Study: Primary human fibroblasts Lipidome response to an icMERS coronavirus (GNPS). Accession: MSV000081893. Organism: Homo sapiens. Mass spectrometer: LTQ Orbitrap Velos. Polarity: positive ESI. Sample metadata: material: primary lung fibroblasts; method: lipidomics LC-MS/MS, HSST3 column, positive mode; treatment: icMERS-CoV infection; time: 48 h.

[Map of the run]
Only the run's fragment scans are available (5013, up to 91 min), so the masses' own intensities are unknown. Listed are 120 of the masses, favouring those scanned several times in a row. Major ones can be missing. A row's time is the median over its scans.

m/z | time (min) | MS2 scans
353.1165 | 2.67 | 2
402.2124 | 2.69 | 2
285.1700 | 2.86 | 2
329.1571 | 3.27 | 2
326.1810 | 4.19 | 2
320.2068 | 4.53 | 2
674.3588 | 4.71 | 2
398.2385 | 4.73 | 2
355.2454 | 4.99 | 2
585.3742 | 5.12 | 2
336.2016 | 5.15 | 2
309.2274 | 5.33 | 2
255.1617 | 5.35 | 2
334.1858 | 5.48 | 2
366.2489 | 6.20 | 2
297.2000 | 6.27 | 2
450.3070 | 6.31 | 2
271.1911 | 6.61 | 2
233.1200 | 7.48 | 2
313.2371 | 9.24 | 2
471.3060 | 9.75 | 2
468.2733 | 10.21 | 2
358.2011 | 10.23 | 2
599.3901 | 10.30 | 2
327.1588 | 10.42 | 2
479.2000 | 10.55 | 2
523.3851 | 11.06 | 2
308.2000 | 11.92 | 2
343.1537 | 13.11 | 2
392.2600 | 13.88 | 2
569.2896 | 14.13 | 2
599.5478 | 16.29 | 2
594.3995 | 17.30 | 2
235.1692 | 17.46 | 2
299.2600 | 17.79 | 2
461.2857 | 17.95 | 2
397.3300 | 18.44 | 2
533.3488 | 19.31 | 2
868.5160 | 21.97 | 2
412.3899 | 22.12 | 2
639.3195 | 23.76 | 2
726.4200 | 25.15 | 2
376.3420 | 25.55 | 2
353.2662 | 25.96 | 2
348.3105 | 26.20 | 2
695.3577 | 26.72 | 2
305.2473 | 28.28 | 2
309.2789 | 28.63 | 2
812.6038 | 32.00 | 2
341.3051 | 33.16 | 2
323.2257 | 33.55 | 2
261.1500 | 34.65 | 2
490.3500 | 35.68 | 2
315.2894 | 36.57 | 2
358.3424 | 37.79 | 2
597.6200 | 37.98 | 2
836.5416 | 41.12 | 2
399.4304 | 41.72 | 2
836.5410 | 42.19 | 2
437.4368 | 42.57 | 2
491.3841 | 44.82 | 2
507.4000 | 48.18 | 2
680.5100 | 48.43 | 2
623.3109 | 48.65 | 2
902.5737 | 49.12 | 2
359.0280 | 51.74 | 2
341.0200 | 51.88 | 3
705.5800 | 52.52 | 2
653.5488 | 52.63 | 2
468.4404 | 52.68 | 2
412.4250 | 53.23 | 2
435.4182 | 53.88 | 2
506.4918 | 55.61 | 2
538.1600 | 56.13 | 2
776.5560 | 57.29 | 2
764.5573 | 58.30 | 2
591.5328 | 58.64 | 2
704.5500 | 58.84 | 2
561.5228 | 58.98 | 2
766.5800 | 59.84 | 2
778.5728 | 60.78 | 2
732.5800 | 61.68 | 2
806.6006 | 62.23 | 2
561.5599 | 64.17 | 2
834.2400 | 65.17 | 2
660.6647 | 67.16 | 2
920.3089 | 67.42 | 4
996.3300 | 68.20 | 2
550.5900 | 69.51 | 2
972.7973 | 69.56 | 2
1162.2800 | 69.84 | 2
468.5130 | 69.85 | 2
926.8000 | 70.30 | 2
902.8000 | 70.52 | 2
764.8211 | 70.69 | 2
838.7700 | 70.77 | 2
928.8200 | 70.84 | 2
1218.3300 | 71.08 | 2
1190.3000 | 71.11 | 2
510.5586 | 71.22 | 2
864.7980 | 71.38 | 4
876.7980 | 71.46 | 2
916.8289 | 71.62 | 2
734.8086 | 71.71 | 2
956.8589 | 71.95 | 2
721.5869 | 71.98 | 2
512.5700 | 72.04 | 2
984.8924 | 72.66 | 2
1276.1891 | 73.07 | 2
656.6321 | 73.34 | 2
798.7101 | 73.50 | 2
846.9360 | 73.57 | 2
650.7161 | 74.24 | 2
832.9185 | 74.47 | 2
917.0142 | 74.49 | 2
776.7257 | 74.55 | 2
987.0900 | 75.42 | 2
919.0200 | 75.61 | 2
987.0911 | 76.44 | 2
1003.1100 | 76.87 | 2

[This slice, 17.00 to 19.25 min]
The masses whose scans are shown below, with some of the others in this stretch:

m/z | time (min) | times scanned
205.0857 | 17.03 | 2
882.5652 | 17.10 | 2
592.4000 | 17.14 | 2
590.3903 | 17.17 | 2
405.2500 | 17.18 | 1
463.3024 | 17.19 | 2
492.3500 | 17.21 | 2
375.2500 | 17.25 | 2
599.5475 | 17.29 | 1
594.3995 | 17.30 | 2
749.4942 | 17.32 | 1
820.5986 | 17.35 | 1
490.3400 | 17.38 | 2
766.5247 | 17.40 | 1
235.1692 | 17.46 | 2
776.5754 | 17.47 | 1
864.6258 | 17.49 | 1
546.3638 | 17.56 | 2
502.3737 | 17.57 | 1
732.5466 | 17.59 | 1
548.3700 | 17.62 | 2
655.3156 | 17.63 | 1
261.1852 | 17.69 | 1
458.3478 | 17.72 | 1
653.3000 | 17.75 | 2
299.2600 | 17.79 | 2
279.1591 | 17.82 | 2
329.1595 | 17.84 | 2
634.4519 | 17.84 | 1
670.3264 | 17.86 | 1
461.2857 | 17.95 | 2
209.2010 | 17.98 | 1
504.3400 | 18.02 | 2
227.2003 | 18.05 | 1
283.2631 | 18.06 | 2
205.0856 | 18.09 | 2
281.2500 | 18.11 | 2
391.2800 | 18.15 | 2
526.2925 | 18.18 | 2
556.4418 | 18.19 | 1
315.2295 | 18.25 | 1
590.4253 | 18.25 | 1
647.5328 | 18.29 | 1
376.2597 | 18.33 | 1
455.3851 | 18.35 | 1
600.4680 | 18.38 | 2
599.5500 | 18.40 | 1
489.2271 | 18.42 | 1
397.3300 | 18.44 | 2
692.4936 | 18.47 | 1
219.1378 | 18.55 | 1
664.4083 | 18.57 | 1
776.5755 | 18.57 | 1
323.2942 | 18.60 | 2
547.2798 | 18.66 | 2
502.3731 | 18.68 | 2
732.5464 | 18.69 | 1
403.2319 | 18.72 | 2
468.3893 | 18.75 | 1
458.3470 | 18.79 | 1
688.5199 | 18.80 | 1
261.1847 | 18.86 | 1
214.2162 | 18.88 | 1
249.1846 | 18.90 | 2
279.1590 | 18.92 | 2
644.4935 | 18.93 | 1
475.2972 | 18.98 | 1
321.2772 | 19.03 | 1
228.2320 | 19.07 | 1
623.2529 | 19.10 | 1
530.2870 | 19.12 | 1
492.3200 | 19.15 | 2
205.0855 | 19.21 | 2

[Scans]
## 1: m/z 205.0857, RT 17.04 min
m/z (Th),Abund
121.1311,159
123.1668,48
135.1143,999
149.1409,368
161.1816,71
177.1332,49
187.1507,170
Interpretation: The ion is C12H13O3+. A better scan would help confirm this. Much of the strong signal is not assigned to this ion.

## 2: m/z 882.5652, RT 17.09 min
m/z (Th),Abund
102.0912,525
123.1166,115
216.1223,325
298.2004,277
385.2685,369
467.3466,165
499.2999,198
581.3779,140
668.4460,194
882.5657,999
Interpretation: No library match. No formula scored well. Small ions: 123.1166 C9H15+.

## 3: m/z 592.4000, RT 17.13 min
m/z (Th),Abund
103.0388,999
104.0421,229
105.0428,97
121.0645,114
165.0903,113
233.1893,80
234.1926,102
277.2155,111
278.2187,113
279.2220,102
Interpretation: Best ion formula, uncertain: C30H56NO10+. The selected precursor is its M+2 isotope peak.

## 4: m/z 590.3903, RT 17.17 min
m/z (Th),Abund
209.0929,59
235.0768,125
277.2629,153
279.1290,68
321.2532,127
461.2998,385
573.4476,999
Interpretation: The ion is C30H56NO10+. A better scan would help confirm this. Much of the strong signal is not assigned to this ion.

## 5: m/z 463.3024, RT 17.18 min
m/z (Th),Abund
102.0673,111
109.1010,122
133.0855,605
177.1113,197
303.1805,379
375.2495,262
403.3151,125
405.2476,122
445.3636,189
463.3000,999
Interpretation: Likely formula C25H44O6 ([M+Na]+, ion C25H44NaO6+). Another ion of the same compound would help confirm this.
Annotated peaks:
  109.1010: C8H13+
  303.1805: C15H27O6+ loss of C10H17Na
  463.3000: precursor

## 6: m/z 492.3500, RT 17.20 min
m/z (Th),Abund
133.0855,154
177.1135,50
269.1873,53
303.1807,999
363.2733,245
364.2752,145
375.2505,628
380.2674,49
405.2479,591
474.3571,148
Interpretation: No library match. Formula candidates: C25H50NO8+, score 0.18.

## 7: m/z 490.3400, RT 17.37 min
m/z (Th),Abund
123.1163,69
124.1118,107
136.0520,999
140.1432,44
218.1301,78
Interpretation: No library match. No formula scored well. Small ions: 124.1118 C8H14N+, 123.1163 C9H15+.

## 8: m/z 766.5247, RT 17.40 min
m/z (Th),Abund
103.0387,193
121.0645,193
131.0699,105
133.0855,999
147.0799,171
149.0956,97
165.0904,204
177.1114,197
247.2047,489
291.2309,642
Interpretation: [M+NH4]+ of C39H72O13; a weak lead is CCCCCCCCCc1ccc(OCCOCCOCCOCCOCCOCCOCCOCCOCCOCCOCCOCCO)cc1 or something close to it. Likely class: Phenol ethers.
Structure candidates for C39H72O13 [M+NH4]+, most likely first:
  CCCCCCCCCc1ccc(OCCOCCOCCOCCOCCOCCOCCOCCOCCOCCOCCOCCO)cc1 0.20
  CCC(C)CCC(CC)c1ccc(OCCOCCOCCOCCOCCOCCOCCOCCOCCOCCOCCOCCO)cc1 0.04
  CCCCCCC(C)(C)c1ccc(OCCOCCOCCOCCOCCOCCOCCOCCOCCOCCOCCOCCO)cc1 0.03
  something else 0.73
Annotated peaks:
  103.0387: C4H7O3+
  121.0645: C8H9O+
  131.0699: C6H11O3+
  133.0855: C6H13O3+
  147.0799: C10H11O+
  149.0956: C10H13O+
  165.0904: C10H13O2+
  177.1114: C8H17O4+
  247.2047: C17H27O+
  291.2309: C19H31O2+

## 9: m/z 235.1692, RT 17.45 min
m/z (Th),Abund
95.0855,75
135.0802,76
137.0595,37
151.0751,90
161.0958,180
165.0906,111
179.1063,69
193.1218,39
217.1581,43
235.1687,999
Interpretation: Likely formula C15H22O2 ([M+H]+, ion C15H23O2+).
Annotated peaks:
  95.0855: C7H11+ loss of C8H12O2
  135.0802: C9H11O+ loss of C6H12O
  137.0595: C8H9O2+ loss of C7H14
  151.0751: C9H11O2+ loss of C6H12
  161.0958: C11H13O+ loss of C4H10O
  165.0906: C10H13O2+ loss of C5H10
  179.1063: C11H15O2+ loss of C4H8
  193.1218: C12H17O2+ loss of C3H6
  217.1581: C15H21O+ loss of H2O
  235.1687: precursor

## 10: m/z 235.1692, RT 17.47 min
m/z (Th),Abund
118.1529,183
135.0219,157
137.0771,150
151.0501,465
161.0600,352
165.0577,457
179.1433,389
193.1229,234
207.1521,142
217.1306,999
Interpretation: The ion is C15H23O2+. A better scan would help confirm this. Much of the strong signal is not assigned to this ion.

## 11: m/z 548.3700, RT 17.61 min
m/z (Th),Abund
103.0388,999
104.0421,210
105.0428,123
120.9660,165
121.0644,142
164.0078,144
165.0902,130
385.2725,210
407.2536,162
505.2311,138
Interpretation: Likely formula C28H48O9 ([M+NH4]+, ion C28H52NO9+). The selected precursor is its M+2 isotope peak.

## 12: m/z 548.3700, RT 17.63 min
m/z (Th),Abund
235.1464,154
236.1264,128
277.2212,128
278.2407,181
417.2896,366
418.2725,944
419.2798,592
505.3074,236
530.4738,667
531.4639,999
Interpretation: Best ion formula, uncertain: C28H52NO9+. The selected precursor is its M+2 isotope peak.

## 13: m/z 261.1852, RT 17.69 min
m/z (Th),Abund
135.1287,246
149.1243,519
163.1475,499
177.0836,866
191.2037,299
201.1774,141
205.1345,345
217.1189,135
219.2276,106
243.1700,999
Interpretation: The ion is C17H25O2+. A better scan would help confirm this. Much of the strong signal is not assigned to this ion.

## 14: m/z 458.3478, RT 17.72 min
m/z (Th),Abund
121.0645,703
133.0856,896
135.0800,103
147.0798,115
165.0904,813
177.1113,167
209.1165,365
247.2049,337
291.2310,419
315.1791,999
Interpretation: [M+NH4]+ of C25H44O6; a weak lead is CCCCCCC(C)(C)c1ccc(OCCOCCOCCOCCOCCO)cc1 or something close to it. Likely class: Benzene and substituted derivatives.
Structure candidates for C25H44O6 [M+NH4]+, most likely first:
  CCCCCCC(C)(C)c1ccc(OCCOCCOCCOCCOCCO)cc1 0.26
  CCCCCCCCCc1ccc(OCCOCCOCCOCCOCCO)cc1 0.11
  CCCCCC(C)(CC)c1ccc(OCCOCCOCCOCCOCCO)cc1 0.04
  CCC(C)CCC(CC)c1ccc(OCCOCCOCCOCCOCCO)cc1 0.04
  something else 0.55
Annotated peaks:
  121.0645: C8H9O+
  135.0800: C9H11O+
  147.0798: C10H11O+
  165.0904: C10H13O2+
  209.1165: C12H17O3+
  247.2049: C17H27O+
  315.1791: C16H27O6+ loss of C9H21N

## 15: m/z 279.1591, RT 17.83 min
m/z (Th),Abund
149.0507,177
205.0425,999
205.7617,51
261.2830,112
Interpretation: The ion is C16H23O4+. A better scan would help confirm this. Much of the strong signal is not assigned to this ion.

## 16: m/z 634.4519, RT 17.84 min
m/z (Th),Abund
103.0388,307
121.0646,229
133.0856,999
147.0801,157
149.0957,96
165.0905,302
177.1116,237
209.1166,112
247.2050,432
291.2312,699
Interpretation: [M+NH4]+ of C33H60O10: Nonoxynol-9, CCCCCCCCCc1ccc(OCCOCCOCCOCCOCCOCCOCCOCCOCCO)cc1, or an isomer much like it.
Structure candidates for C33H60O10 [M+NH4]+, most likely first:
  Nonoxynol-9, CCCCCCCCCc1ccc(OCCOCCOCCOCCOCCOCCOCCOCCOCCO)cc1 0.24
  CCC(C)CCC(CC)c1ccc(OCCOCCOCCOCCOCCOCCOCCOCCOCCO)cc1 0.05
  CCCCCCC(C)(C)c1ccc(OCCOCCOCCOCCOCCOCCOCCOCCOCCO)cc1 0.03
  something else 0.68
Annotated peaks:
  103.0388: C4H7O3+
  121.0646: C8H9O+
  133.0856: C6H13O3+
  147.0801: C10H11O+
  149.0957: C10H13O+
  165.0905: C10H13O2+
  177.1116: C8H17O4+
  209.1166: C12H17O3+
  247.2050: C17H27O+
  291.2312: C19H31O2+

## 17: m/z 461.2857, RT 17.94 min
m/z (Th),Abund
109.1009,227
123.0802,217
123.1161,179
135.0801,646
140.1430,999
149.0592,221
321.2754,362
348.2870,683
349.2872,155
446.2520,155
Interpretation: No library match. No formula scored well. Small ions: 140.1430 C9H18N+, 109.1009 C8H13+.

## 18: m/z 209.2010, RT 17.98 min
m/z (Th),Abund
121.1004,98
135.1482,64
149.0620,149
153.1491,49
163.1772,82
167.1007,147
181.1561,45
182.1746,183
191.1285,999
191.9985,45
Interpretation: The ion is C13H25N2+. A better scan would help confirm this. Much of the strong signal is not assigned to this ion.

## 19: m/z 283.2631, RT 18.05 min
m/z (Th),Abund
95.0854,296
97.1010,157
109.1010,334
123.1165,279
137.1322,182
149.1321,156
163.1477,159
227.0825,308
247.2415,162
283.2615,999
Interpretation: Likely formula C18H34O2 ([M+H]+, ion C18H35O2+).
Annotated peaks:
  95.0854: C7H11+ loss of C11H24O2
  97.1010: C7H13+ loss of C11H22O2
  109.1010: C8H13+ loss of C10H22O2
  123.1165: C9H15+ loss of C9H20O2
  137.1322: C10H17+ loss of C8H18O2
  149.1321: C11H17+
  247.2415: C18H31+ loss of 2 H2O
  283.2615: precursor

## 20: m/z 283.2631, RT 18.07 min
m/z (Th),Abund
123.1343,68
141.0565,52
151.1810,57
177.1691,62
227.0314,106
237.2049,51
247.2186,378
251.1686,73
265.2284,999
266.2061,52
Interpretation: Best ion formula, uncertain: C18H35O2+. Much of the strong signal is not assigned to this ion.

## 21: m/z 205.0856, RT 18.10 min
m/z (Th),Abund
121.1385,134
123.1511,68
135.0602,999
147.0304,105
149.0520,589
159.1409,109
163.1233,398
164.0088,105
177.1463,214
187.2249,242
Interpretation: The ion is C12H13O3+. A better scan would help confirm this. Much of the strong signal is not assigned to this ion.

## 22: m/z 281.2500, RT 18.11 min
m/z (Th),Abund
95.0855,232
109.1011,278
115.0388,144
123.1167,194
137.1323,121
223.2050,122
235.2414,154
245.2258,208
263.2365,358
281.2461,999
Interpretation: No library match. No formula scored well.

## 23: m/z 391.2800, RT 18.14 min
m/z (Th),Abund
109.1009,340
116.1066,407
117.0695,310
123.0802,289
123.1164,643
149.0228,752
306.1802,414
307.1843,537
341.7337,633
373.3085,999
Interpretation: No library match. No formula scored well. Small ions: 123.1164 C9H15+, 117.0695 C9H9+, 109.1009 C8H13+.

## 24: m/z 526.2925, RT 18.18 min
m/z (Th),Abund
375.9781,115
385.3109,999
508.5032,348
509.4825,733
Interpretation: Best ion formula, uncertain: C27H45NO7P+. A better scan would help confirm this. Much of the strong signal is not assigned to this ion.

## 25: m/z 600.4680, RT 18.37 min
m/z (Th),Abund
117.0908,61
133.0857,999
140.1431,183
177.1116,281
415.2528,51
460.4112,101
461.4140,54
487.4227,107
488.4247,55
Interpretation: Likely Polidocanol, CCCCCCCCCCCCOCCOCCOCCOCCOCCOCCOCCOCCOCCO or a close isomer (C30H62O10, [M+NH4]+). Likely class: Organooxygen compounds.
Annotated peaks:
  117.0908: C6H13O2+
  133.0857: C6H13O3+
  177.1116: C8H17O4+
  415.2528: C18H39O10+ loss of C12H27N

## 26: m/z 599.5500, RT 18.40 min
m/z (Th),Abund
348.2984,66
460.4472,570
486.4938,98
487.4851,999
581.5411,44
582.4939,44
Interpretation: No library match. Formula candidates: C39H71N2O2+, score 0.78. The first would be C39H70N2O2 as [M+H]+. Assuming C39H71N2O2+: fragments: 581.5411 C39H69N2O+, 487.4851 C34H63O+, 460.4472 C31H58NO+.

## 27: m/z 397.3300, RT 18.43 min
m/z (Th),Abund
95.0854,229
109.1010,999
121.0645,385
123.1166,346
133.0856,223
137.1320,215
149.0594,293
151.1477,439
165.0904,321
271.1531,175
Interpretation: Best ion formula, uncertain: C24H45O4+.
Annotated peaks:
  95.0854: C7H11+
  109.1010: C8H13+
  121.0645: C8H9O+
  123.1166: C9H15+
  137.1320: C10H17+
  149.0594: C9H9O2+
  151.1477: C11H19+
  165.0904: C10H13O2+

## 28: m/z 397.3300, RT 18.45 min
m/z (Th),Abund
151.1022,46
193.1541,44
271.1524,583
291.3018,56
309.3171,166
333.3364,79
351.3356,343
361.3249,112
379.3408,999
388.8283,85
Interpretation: Best ion formula, uncertain: C24H45O4+. A better scan would help confirm this. Much of the strong signal is not assigned to this ion.

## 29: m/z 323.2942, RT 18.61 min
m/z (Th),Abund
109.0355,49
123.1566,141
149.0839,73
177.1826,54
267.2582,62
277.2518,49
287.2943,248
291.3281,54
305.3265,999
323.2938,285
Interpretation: Best ion formula, uncertain: C21H39O2+. A better scan would help confirm this. Much of the strong signal is not assigned to this ion.

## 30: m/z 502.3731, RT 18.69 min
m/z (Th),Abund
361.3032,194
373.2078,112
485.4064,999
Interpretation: The ion is C27H52NO7+. A better scan would help confirm this. Much of the strong signal is not assigned to this ion.

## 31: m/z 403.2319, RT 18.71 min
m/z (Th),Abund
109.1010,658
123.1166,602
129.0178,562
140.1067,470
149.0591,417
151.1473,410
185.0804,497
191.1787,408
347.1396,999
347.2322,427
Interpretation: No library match. No formula scored well. Small ions: 123.1166 C9H15+, 109.1010 C8H13+.

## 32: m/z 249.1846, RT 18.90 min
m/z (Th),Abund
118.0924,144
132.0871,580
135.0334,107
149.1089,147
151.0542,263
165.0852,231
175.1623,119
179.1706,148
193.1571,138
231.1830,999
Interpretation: The ion is C16H25O2+. A better scan would help confirm this. Much of the strong signal is not assigned to this ion.

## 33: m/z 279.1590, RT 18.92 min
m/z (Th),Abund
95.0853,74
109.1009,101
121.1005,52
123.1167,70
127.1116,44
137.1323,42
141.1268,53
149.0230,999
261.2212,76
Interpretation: Likely formula C16H22O4 ([M+H]+, ion C16H23O4+). Likely class: Benzene and substituted derivatives.
Annotated peaks:
  95.0853: C7H11+ loss of C9H12O4
  109.1009: C8H13+ loss of C8H10O4
  121.1005: C9H13+ loss of C7H10O4
  123.1167: C9H15+ loss of C7H8O4
  127.1116: C8H15O+ loss of C8H8O3
  137.1323: C10H17+ loss of C6H6O4
  141.1268: C9H17O+ loss of C7H6O3
  149.0230: C8H5O3+ loss of C8H18O

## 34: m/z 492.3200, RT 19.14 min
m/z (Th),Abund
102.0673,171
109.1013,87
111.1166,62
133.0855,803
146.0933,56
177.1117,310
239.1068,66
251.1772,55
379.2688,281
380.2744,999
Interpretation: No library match. No formula scored well. Small ions: 111.1166 C8H15+, 109.1013 C8H13+.

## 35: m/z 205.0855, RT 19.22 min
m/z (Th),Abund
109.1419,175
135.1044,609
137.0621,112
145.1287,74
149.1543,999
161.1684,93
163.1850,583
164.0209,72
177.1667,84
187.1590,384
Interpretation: The ion is C12H13O3+. A better scan would help confirm this. Much of the strong signal is not assigned to this ion.

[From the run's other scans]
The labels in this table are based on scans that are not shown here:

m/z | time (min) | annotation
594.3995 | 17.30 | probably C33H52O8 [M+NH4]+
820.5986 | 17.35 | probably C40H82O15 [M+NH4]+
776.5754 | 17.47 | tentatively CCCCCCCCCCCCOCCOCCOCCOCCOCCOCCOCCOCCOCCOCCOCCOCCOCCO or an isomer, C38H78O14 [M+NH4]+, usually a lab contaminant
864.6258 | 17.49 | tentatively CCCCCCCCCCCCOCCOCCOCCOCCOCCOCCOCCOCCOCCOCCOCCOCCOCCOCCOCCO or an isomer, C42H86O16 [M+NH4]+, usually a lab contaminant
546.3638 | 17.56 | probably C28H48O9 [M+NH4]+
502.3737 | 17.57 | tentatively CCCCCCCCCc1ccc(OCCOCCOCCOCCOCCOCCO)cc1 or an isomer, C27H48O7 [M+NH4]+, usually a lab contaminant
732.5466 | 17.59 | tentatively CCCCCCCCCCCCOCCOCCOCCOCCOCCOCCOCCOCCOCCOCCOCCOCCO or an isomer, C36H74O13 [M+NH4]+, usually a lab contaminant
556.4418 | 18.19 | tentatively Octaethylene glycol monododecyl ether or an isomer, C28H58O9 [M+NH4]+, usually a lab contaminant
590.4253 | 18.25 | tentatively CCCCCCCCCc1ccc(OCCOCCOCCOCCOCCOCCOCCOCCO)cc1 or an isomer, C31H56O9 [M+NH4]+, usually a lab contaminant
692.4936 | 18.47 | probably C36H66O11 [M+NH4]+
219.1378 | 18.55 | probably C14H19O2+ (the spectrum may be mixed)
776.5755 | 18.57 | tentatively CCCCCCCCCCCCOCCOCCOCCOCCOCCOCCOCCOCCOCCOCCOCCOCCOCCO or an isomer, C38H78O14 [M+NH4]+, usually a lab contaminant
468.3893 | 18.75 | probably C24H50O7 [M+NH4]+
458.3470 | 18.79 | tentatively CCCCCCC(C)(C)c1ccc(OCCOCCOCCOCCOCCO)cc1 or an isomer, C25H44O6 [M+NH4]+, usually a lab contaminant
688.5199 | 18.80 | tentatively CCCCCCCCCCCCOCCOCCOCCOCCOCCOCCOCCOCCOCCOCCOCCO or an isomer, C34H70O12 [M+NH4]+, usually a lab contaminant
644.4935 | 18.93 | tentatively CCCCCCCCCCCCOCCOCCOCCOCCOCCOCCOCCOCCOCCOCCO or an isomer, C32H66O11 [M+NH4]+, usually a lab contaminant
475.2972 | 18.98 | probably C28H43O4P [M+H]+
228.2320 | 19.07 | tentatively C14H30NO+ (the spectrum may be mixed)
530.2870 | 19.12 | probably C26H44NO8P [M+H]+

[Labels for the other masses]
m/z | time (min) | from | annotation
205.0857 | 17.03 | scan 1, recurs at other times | probably C12H13O3+ (the spectrum may be mixed) (perhaps background, or a peak's tail)
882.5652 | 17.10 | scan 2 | unassigned
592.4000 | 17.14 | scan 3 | perhaps an isotope peak of C30H56NO10+
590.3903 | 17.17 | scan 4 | probably C30H56NO10+ (the spectrum may be mixed)
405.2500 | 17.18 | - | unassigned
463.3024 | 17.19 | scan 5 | probably C25H44O6 [M+Na]+
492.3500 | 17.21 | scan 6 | unassigned
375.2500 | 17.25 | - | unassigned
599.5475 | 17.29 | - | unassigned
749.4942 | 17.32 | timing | probably [M+H]+ of the molecule that gives 766.5247 (C39H72O13), usually a lab contaminant
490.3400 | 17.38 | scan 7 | unassigned
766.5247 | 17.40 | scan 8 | tentatively CCCCCCCCCc1ccc(OCCOCCOCCOCCOCCOCCOCCOCCOCCOCCOCCOCCO)cc1 or an isomer, C39H72O13 [M+NH4]+, usually a lab contaminant
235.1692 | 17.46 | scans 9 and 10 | probably C15H22O2 [M+H]+
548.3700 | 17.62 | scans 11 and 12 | perhaps an isotope peak of C28H52NO9+
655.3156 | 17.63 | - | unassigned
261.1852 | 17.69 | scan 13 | probably C17H25O2+ (the spectrum may be mixed)
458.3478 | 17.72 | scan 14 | tentatively CCCCCCC(C)(C)c1ccc(OCCOCCOCCOCCOCCO)cc1 or an isomer, C25H44O6 [M+NH4]+, usually a lab contaminant
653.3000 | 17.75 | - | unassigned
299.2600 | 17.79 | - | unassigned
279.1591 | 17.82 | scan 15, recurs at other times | probably C16H23O4+ (the spectrum may be mixed) (perhaps background, or a peak's tail)
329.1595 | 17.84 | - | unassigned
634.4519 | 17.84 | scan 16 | Nonoxynol-9 or an isomer, C33H60O10 [M+NH4]+, usually a lab contaminant
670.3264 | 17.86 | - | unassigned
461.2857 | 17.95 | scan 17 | unassigned
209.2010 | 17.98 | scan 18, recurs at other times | probably C13H25N2+ (the spectrum may be mixed) (perhaps background, or a peak's tail)
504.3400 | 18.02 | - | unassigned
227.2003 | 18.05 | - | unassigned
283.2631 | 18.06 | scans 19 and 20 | probably C18H34O2 [M+H]+
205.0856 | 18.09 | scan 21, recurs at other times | probably C12H13O3+ (the spectrum may be mixed) (perhaps background, or a peak's tail)
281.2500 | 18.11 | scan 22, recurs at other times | unassigned (perhaps background, or a peak's tail)
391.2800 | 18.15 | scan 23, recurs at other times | unassigned (perhaps background, or a peak's tail)
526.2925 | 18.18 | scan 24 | tentatively C27H45NO7P+ (the spectrum may be mixed)
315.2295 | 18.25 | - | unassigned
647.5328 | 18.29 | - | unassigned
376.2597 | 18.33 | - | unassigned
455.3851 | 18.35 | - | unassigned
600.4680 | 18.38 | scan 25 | likely Polidocanol or an isomer, C30H62O10 [M+NH4]+, usually a lab contaminant
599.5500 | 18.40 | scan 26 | unassigned
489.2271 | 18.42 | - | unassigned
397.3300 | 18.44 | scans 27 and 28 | tentatively C24H45O4+
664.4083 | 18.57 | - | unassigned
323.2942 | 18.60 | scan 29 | tentatively C21H39O2+ (the spectrum may be mixed)
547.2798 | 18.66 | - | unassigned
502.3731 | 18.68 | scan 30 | probably C27H52NO7+ (the spectrum may be mixed)
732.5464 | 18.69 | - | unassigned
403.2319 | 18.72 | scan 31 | unassigned
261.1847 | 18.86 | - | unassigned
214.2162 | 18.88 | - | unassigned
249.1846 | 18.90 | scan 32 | probably C16H25O2+ (the spectrum may be mixed)
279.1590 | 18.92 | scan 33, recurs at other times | probably C16H22O4 [M+H]+ (perhaps background, or a peak's tail)
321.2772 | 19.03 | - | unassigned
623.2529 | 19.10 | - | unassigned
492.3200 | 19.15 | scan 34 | unassigned
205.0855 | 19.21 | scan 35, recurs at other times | probably C12H13O3+ (the spectrum may be mixed) (perhaps background, or a peak's tail)

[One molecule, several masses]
- At 17.40 min, 2 masses probably come from one molecule, tentatively CCCCCCCCCc1ccc(OCCOCCOCCOCCOCCOCCOCCOCCOCCOCCOCCOCCO)cc1 or an isomer (C39H72O13), usually a lab contaminant: 766.5247 [M+NH4]+ and 749.4942 [M+H]+.